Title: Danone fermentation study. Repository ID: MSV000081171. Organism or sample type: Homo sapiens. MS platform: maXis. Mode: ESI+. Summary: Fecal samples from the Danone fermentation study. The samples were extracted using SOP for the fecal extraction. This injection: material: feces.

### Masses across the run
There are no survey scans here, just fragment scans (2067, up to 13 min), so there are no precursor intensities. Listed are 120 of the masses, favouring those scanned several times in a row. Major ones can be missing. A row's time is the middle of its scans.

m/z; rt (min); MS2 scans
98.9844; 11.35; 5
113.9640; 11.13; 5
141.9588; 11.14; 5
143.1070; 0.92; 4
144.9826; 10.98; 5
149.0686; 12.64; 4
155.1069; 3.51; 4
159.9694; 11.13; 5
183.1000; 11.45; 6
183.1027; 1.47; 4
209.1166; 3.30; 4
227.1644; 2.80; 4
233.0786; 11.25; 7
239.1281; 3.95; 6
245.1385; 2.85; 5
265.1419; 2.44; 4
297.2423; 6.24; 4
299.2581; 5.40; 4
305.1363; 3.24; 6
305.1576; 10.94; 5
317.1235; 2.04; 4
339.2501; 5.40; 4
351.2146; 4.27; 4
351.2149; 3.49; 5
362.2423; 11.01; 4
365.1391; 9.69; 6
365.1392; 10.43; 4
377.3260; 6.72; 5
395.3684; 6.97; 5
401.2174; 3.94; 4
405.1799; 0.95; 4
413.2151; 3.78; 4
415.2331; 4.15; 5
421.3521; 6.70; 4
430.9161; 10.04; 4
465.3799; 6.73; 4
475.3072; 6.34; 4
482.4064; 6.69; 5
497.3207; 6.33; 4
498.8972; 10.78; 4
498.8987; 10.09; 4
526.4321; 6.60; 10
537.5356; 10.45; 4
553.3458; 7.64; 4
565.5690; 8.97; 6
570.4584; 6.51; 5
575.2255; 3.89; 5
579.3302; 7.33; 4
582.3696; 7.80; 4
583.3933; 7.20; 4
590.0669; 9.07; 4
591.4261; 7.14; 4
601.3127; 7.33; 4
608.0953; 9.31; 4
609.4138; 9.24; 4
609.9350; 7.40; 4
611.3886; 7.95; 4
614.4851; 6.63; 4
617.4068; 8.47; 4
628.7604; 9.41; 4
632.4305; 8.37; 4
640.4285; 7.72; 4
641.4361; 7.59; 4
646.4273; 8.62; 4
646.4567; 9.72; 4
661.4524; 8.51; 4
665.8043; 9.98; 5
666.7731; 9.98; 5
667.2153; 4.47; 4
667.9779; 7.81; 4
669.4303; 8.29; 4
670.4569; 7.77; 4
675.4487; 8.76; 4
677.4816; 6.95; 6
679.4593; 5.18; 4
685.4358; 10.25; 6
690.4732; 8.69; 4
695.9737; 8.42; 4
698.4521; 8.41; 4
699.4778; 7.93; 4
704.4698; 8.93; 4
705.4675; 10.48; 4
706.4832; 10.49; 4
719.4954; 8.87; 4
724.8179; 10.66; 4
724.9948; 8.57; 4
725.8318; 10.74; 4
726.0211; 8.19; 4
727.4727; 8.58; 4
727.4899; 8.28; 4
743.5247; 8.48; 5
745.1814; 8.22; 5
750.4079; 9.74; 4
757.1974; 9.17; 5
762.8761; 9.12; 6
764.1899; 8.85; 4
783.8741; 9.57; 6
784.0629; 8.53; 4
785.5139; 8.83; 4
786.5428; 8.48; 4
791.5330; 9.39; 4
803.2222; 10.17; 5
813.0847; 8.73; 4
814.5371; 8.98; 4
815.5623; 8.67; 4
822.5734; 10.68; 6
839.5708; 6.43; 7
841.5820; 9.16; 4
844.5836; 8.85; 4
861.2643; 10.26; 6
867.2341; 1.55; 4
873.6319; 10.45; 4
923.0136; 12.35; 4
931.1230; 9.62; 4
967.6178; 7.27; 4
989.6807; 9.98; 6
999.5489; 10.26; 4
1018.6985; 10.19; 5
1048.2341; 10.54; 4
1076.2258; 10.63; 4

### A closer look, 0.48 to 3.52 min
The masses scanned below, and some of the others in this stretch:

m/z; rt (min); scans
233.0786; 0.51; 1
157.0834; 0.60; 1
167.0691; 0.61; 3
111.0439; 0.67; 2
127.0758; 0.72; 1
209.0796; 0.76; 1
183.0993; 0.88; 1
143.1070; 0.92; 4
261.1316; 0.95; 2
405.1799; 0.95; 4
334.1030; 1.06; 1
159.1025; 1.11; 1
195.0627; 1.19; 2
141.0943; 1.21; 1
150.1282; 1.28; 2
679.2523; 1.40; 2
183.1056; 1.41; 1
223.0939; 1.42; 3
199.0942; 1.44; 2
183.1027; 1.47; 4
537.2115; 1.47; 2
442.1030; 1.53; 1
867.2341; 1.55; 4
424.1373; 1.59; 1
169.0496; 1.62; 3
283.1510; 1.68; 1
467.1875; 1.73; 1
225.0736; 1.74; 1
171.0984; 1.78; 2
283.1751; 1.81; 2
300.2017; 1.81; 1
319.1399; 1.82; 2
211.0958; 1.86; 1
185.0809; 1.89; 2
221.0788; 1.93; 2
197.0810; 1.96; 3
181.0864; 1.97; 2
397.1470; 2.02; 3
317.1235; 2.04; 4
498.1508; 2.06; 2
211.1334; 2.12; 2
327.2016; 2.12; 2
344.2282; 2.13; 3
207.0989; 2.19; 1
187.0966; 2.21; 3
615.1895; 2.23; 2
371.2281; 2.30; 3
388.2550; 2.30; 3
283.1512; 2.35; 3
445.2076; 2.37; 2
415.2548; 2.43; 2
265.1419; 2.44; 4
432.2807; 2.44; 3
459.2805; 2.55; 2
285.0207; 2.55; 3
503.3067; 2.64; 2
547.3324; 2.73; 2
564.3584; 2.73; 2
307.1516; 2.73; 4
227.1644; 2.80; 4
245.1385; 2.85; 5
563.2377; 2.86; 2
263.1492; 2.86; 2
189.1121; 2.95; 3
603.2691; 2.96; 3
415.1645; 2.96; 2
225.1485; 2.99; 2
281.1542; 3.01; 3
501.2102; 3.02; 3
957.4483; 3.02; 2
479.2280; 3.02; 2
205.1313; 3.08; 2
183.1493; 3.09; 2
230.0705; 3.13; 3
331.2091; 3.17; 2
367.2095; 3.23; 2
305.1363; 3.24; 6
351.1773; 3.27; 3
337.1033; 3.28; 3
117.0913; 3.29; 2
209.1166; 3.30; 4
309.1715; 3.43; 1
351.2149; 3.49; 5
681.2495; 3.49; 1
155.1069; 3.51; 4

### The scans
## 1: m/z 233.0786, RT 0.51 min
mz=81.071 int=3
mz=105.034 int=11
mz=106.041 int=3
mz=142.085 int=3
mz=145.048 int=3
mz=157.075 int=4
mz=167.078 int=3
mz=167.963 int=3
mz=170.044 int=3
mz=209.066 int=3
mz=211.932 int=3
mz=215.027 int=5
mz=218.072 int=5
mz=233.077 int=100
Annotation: Ion formula probably C11H14NaO4+. This scan alone may not settle the call.

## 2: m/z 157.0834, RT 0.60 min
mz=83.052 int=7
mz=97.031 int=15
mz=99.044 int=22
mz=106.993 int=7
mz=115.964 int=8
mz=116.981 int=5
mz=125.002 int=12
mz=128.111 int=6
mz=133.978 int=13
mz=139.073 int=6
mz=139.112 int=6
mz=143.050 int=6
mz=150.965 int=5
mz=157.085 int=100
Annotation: Ion formula probably C6H14NaO3+. This spectrum alone may not be enough to confirm it.

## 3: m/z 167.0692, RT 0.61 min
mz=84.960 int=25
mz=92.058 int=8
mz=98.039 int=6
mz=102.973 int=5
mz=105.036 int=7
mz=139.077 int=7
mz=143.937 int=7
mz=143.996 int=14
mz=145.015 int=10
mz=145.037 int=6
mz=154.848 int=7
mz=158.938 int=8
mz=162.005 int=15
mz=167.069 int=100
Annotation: Unassigned.

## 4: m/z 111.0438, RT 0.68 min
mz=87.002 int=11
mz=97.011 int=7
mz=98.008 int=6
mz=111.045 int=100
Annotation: Ion formula probably C6H7O2+. This scan alone may not settle the call.

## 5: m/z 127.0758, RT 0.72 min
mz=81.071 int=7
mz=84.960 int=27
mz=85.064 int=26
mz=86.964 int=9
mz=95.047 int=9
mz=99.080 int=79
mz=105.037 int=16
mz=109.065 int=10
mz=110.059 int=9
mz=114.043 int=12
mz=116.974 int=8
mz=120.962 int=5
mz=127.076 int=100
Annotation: Ion formula probably C7H11O2+. This scan alone may not settle the call. Estimated probability 0.73.
Ranked candidates for C7H10O2 [M+H]+:
  CC1CC(C)C(=O)C1=O 0.12
  not listed 0.88
Peaks:
  85.064 C5H9O+ (C2H2O lost)
  99.080 C6H11O+ (CO lost)
  109.065 C7H9O+ (H2O lost)
  127.076 C7H11O2+ (precursor)

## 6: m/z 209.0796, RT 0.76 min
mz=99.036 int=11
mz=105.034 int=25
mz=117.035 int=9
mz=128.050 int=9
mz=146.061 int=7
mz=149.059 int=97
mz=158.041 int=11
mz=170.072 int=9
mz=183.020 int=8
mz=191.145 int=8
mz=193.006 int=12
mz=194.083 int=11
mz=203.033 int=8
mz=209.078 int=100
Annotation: Precursor loses C2H4O2 to 149.059. Low-mass fragments fit 128.050 C9H6N+.

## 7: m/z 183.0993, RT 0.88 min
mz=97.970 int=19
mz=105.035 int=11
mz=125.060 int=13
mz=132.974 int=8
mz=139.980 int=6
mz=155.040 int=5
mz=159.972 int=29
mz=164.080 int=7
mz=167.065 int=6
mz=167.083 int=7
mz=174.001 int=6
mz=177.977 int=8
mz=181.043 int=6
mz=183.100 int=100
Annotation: Reads as inorganic or metal-containing ion. This scan alone may not settle the call. Estimated probability 0.77.

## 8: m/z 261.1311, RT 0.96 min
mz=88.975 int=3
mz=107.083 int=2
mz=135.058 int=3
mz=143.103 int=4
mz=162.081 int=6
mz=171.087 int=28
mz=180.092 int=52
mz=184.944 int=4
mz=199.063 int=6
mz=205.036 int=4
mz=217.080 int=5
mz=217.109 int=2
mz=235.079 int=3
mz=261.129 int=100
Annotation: Ion formula probably C10H22NaO6+. This ion alone may not settle the call.

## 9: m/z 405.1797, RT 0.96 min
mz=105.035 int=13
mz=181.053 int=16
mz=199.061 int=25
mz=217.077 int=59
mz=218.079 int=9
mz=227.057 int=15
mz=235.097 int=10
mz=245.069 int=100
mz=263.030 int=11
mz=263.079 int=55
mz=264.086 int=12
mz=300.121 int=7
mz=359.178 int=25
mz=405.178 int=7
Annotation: Ion formula probably C24H25N2O4+. This scan alone may not settle the call.

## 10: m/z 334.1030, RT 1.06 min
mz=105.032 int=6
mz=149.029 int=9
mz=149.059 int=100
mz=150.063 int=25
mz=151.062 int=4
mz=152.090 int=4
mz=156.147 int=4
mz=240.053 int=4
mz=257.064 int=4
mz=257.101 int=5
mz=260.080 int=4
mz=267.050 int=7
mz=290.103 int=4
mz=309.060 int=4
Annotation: Ranked ion formulas (unconfirmed): C15H16N3O6+ 0.56. The first would be C15H15N3O6 as [M+H]+.

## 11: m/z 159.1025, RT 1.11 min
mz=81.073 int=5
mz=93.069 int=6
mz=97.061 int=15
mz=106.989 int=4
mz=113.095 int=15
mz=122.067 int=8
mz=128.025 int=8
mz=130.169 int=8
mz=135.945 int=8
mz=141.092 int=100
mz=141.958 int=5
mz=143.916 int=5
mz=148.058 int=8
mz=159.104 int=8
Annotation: Likely formula C8H14O3 ([M+H]+, ion C8H15O3+). This scan alone may not settle the call. Estimated probability 0.77.
Peaks:
  93.069 C7H9+
  141.092 C8H13O2+ (H2O lost)

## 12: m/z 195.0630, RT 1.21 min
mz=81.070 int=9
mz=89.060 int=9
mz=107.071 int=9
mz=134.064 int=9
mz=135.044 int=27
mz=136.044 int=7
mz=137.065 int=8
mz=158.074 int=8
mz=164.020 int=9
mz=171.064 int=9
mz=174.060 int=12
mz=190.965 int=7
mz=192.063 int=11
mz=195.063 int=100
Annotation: Ion formula probably C8H12NaO4+. This scan alone may not settle the call.

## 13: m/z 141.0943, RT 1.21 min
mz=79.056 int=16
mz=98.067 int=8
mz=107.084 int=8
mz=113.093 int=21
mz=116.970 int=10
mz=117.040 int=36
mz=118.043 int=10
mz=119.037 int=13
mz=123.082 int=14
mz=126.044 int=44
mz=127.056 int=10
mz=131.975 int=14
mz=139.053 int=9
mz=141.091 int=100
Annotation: No confident match or formula.

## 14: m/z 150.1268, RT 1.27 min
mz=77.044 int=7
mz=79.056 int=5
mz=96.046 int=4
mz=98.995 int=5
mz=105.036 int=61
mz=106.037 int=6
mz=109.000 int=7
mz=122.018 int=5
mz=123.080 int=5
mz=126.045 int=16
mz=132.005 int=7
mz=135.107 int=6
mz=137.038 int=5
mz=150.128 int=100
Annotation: Ion formula probably C10H16N+. This scan alone may not settle the call.

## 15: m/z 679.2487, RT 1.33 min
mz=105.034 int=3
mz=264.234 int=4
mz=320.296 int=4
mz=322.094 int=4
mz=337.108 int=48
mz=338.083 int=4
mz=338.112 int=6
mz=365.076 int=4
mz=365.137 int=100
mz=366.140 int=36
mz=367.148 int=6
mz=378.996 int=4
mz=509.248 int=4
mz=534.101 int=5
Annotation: Ion formula probably C35H35N8O5S+. This scan alone may not settle the call. Estimated probability 0.68.
Ranked candidates for C35H34N8O5S [M+H]+:
  [C-]#[N+]C(=Cc1cc2c(s1)-c1ccc(N(C)CCOC(=O)NCc3ccc(COc4nc(N)nc5nc[nH]c45)cc3)cc1C2(C)C)C(=O)OC 0.19
  COC(=O)C(C#N)=Cc1cc2c(s1)-c1ccc(N(C)CCOC(=O)NCc3ccc(COc4nc(N)nc5nc[nH]c45)cc3)cc1C2(C)C 0.07
  not listed 0.74

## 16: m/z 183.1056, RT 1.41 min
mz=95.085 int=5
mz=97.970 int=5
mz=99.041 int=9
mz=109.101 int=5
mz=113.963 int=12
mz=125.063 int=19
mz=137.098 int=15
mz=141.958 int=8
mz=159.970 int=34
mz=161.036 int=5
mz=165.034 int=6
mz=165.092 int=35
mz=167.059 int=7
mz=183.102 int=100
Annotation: Reads as inorganic or metal-containing ion. This scan alone may not settle the call. Estimated probability 0.78.

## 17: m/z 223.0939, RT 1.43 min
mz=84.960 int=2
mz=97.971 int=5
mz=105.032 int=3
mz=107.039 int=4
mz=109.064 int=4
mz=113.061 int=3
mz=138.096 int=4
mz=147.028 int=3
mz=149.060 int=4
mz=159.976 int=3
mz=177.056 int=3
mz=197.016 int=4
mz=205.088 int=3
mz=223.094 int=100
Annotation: Ion formula probably C10H16NaO4+. This scan alone may not settle the call.

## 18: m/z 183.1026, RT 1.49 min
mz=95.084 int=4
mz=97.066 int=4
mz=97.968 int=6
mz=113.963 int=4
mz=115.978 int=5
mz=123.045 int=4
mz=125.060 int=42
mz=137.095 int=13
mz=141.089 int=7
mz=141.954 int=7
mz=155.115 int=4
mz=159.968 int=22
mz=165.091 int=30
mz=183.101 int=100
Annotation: Ion formula probably C10H15O3+. Estimated probability 0.84.
Peaks:
  125.060 C7H9O2+ (C3H6O lost)
  137.095 C9H13O+ (CH2O2 lost)
  165.091 C10H13O2+ (H2O lost)
  183.101 C10H15O3+ (precursor)

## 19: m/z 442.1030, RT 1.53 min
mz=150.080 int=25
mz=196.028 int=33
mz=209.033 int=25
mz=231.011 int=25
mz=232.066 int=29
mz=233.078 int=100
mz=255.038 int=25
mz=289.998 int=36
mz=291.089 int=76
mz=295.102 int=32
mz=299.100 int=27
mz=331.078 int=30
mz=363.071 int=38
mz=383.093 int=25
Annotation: Unknown.

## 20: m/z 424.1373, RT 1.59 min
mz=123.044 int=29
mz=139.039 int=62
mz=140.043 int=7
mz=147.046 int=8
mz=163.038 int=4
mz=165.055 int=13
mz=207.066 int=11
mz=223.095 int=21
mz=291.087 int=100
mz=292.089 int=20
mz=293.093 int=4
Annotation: Low-mass fragments fit 139.039 C7H7O3+, 123.044 C7H7O2+.

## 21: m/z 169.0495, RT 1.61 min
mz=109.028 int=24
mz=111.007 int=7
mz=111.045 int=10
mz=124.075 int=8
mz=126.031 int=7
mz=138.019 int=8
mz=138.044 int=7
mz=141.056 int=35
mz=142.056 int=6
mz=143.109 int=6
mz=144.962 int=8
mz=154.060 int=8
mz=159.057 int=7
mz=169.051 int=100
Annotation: Precursor loses CO to 141.056, C2H4O2 to 109.028. Low-mass fragments fit 111.007 C5H3O3+.

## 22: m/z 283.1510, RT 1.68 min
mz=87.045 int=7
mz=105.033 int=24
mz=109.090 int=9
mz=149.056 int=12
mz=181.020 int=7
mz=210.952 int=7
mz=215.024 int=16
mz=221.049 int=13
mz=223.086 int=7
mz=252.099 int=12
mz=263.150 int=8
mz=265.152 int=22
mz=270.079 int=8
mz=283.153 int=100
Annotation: Ion formula probably C13H24NaO5+. This spectrum alone may not be enough to confirm it.

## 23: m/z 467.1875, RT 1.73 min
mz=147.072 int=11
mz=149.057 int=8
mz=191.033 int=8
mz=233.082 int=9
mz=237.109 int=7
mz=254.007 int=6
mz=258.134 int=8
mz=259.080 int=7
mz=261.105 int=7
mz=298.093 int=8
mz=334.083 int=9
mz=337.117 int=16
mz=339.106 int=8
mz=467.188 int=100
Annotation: Likely Rogaratinib, COCc1c(-c2cc3cc(C)cc(OC)c3s2)c2c(N)ncnn2c1CN1CCNC(=O)C1 or a close isomer (C23H26N6O3S, [M+H]+). This scan alone may not settle the call. Estimated probability 0.72.
Ranked candidates for C23H26N6O3S [M+H]+:
  Rogaratinib, COCc1c(-c2cc3cc(C)cc(OC)c3s2)c2c(N)ncnn2c1CN1CCNC(=O)C1 0.40
  not listed 0.60
Peaks:
  191.033 C8H5N3O3+•
  237.109 C9H13N6O2+
  258.134 C13H16N5O+
  261.105 C14H17N2OS+
  298.093 C14H12N5O3+
  334.083 C13H14N6O3S+•
  337.117 C17H15N5O3+•
  467.188 C23H27N6O3S+ (precursor)

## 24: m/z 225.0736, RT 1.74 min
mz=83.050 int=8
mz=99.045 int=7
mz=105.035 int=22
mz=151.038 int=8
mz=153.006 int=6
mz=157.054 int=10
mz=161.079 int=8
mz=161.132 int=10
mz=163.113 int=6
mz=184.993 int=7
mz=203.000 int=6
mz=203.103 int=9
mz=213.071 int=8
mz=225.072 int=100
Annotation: Low-mass fragments fit 83.050 C5H7O+.

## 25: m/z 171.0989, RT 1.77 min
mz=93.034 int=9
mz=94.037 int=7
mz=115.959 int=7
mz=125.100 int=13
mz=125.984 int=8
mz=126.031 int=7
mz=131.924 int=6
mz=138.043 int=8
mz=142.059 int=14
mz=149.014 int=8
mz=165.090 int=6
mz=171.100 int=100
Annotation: Ion formula probably C7H16NaO3+. This scan alone may not settle the call.

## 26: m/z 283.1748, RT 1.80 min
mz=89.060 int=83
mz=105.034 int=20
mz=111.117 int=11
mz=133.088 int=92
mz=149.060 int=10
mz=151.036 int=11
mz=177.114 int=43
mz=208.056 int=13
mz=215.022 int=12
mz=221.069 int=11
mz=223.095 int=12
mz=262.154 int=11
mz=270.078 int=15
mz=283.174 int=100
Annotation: Ion formula C12H27O7+; adduct and structure open.

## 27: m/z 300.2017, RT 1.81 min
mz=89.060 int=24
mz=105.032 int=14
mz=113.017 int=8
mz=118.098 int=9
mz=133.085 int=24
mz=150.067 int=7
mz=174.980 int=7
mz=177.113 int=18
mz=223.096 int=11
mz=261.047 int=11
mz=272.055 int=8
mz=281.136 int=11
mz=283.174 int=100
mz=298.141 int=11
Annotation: Tentatively Hexaethylene glycol, OCCOCCOCCOCCOCCOCCO (C12H26O7, [M+NH4]+). This scan alone may not settle the call. Estimated probability 0.54.
Ranked candidates for C12H26O7 [M+NH4]+:
  Hexaethylene glycol, OCCOCCOCCOCCOCCOCCO 0.54
  not listed 0.46
Peaks:
  89.060 C4H9O2+
  283.174 C12H27O7+ (NH3 lost)

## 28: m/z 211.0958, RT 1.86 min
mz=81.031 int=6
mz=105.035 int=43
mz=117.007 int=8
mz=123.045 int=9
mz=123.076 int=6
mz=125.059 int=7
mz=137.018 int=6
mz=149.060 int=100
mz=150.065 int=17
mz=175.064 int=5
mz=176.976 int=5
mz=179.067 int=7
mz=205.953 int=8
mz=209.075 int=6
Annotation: Likely 2-(2-Hydroxyethoxy)ethyl benzoate, O=C(OCCOCCO)c1ccccc1 (C11H14O4, [M+H]+). Estimated probability 0.71. Class: Benzene and substituted derivatives. This scan alone may not settle the call.
Ranked candidates for C11H14O4 [M+H]+:
  2-(2-Hydroxyethoxy)ethyl benzoate, O=C(OCCOCCO)c1ccccc1 0.71
  not listed 0.29
Peaks:
  123.045 C7H7O2+ (*OC(=O)c1ccccc1)
  125.059 C7H9O2+ (C4H6O2 lost)
  149.060 C9H9O2+ (*CCOC(=O)c1ccccc1)

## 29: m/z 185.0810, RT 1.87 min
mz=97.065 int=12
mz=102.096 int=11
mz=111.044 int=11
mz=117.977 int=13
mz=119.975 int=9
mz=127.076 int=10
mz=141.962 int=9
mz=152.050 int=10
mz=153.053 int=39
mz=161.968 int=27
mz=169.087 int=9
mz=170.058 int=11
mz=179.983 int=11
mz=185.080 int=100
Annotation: Ion formula probably C9H13O4+.

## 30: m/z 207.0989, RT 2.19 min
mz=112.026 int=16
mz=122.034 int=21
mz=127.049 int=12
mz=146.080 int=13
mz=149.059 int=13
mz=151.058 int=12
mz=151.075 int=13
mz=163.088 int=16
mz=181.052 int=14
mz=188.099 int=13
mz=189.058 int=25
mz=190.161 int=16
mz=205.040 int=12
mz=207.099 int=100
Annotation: Ion formula probably C10H16NaO3+. This ion alone may not settle the call.

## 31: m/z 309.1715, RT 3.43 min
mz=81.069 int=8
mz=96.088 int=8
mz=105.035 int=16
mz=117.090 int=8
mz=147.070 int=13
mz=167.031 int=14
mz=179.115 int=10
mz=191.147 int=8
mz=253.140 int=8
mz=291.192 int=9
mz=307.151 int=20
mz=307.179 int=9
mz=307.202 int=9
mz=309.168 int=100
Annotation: Low-mass fragments fit 81.069 C6H9+.

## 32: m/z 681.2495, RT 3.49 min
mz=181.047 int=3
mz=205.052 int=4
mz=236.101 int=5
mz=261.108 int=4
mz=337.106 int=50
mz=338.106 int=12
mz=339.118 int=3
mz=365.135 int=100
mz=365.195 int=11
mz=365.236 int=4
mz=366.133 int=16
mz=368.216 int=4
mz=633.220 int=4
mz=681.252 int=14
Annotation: Ranked ion formulas (unconfirmed): C31H41N2O15+ 0.23.

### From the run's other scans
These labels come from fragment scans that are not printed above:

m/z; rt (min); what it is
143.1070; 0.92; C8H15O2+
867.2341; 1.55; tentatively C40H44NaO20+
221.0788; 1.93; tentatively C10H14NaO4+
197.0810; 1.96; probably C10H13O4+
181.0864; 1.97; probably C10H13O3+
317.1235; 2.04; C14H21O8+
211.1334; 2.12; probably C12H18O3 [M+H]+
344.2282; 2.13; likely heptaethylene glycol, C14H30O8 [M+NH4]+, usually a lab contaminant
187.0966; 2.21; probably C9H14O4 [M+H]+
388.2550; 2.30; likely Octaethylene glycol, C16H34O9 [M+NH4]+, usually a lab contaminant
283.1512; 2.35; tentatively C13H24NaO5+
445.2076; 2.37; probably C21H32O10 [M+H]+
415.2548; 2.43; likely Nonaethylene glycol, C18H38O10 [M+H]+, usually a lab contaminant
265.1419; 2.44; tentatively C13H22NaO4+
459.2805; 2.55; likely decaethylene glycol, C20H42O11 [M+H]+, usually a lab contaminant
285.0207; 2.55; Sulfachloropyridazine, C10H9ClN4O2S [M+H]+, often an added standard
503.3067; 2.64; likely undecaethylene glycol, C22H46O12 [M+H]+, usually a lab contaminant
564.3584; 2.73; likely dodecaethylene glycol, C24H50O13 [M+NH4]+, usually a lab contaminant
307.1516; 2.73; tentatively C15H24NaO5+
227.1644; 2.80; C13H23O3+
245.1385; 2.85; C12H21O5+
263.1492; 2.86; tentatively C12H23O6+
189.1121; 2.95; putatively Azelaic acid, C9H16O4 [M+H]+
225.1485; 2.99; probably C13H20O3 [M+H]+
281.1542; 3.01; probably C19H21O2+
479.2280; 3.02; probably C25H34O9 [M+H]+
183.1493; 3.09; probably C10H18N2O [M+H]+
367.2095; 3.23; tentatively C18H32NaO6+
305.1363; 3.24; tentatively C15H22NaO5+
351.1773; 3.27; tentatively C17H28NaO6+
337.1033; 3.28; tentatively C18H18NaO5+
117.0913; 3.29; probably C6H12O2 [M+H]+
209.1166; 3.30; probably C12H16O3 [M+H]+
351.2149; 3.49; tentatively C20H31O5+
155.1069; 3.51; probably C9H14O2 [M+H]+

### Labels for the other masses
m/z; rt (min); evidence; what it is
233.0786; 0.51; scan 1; tentatively C11H14NaO4+
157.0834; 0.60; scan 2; tentatively C6H14NaO3+
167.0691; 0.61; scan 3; no label
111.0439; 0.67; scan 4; tentatively C6H7O2+
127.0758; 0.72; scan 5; tentatively C7H11O2+
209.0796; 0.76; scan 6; no label
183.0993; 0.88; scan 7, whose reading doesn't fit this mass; no label
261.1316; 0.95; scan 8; tentatively C10H22NaO6+
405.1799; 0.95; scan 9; tentatively C24H25N2O4+
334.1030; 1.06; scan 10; no label
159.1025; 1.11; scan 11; probably C8H14O3 [M+H]+
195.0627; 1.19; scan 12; tentatively C8H12NaO4+
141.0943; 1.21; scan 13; no label
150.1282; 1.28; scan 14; tentatively C10H16N+
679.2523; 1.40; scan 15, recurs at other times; tentatively C35H35N8O5S+ (perhaps background, or a peak's tail)
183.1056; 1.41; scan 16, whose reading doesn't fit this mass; no label
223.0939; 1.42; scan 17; tentatively C10H16NaO4+
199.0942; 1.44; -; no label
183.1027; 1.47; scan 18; tentatively C10H15O3+
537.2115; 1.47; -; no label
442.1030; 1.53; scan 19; no label
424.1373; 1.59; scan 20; no label
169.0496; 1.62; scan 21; no label
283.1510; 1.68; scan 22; tentatively C13H24NaO5+
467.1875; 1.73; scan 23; likely Rogaratinib or an isomer, C23H26N6O3S [M+H]+
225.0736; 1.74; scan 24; no label
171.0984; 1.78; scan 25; tentatively C7H16NaO3+
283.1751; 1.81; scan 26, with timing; probably [M+H]+ of the molecule that gives 300.2017 (tentatively Hexaethylene glycol), usually a lab contaminant
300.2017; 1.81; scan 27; tentatively Hexaethylene glycol, C12H26O7 [M+NH4]+, usually a lab contaminant
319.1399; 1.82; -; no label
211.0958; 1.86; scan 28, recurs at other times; likely 2-(2-Hydroxyethoxy)ethyl benzoate, C11H14O4 [M+H]+, usually a lab contaminant (perhaps background, or a peak's tail)
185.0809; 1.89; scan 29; tentatively C9H13O4+
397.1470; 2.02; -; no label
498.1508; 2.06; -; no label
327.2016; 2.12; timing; probably [M+H]+ of the molecule that gives 344.2282 (likely heptaethylene glycol), usually a lab contaminant
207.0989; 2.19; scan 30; tentatively C10H16NaO3+
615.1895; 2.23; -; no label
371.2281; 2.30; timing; probably [M+H]+ of the molecule that gives 388.2550 (likely Octaethylene glycol), usually a lab contaminant
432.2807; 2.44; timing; probably [M+NH4]+ of the molecule that gives 415.2548 (likely Nonaethylene glycol), usually a lab contaminant
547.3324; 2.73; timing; probably [M+H]+ of the molecule that gives 564.3584 (likely dodecaethylene glycol), usually a lab contaminant
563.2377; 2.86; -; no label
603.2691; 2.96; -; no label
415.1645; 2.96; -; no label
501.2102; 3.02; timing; probably [M+Na]+ of the molecule that gives 479.2280 (C25H34O9)
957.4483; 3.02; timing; probably [2M+H]+ of the molecule that gives 479.2280 (C25H34O9)
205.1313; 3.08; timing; probably [M+Na]+ of the molecule that gives 183.1493 (C10H18N2O)
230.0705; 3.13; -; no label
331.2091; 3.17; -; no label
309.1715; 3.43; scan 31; no label
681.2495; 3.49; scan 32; no label

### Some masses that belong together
- At 1.81 min, 2 masses probably come from one molecule, tentatively Hexaethylene glycol (C12H26O7), usually a lab contaminant: 300.2017 [M+NH4]+ and 283.1751 [M+H]+.
- At 2.13 min, 2 masses probably come from one molecule, likely heptaethylene glycol (C14H30O8), usually a lab contaminant: 344.2282 [M+NH4]+ and 327.2016 [M+H]+.
- At 2.30 min, 2 masses probably come from one molecule, likely Octaethylene glycol (C16H34O9), usually a lab contaminant: 388.2550 [M+NH4]+ and 371.2281 [M+H]+.
- At 2.43 min, 2 masses probably come from one molecule, likely Nonaethylene glycol (C18H38O10), usually a lab contaminant: 415.2548 [M+H]+ and 432.2807 [M+NH4]+.
- At 2.73 min, 2 masses probably come from one molecule, likely dodecaethylene glycol (C24H50O13), usually a lab contaminant: 564.3584 [M+NH4]+ and 547.3324 [M+H]+.
- At 3.02 min, 3 masses probably come from one molecule, C25H34O9: 479.2280 [M+H]+, 501.2102 [M+Na]+ and 957.4483 [2M+H]+.
- At 3.09 min, 2 masses probably come from one molecule, C10H18N2O: 183.1493 [M+H]+ and 205.1313 [M+Na]+.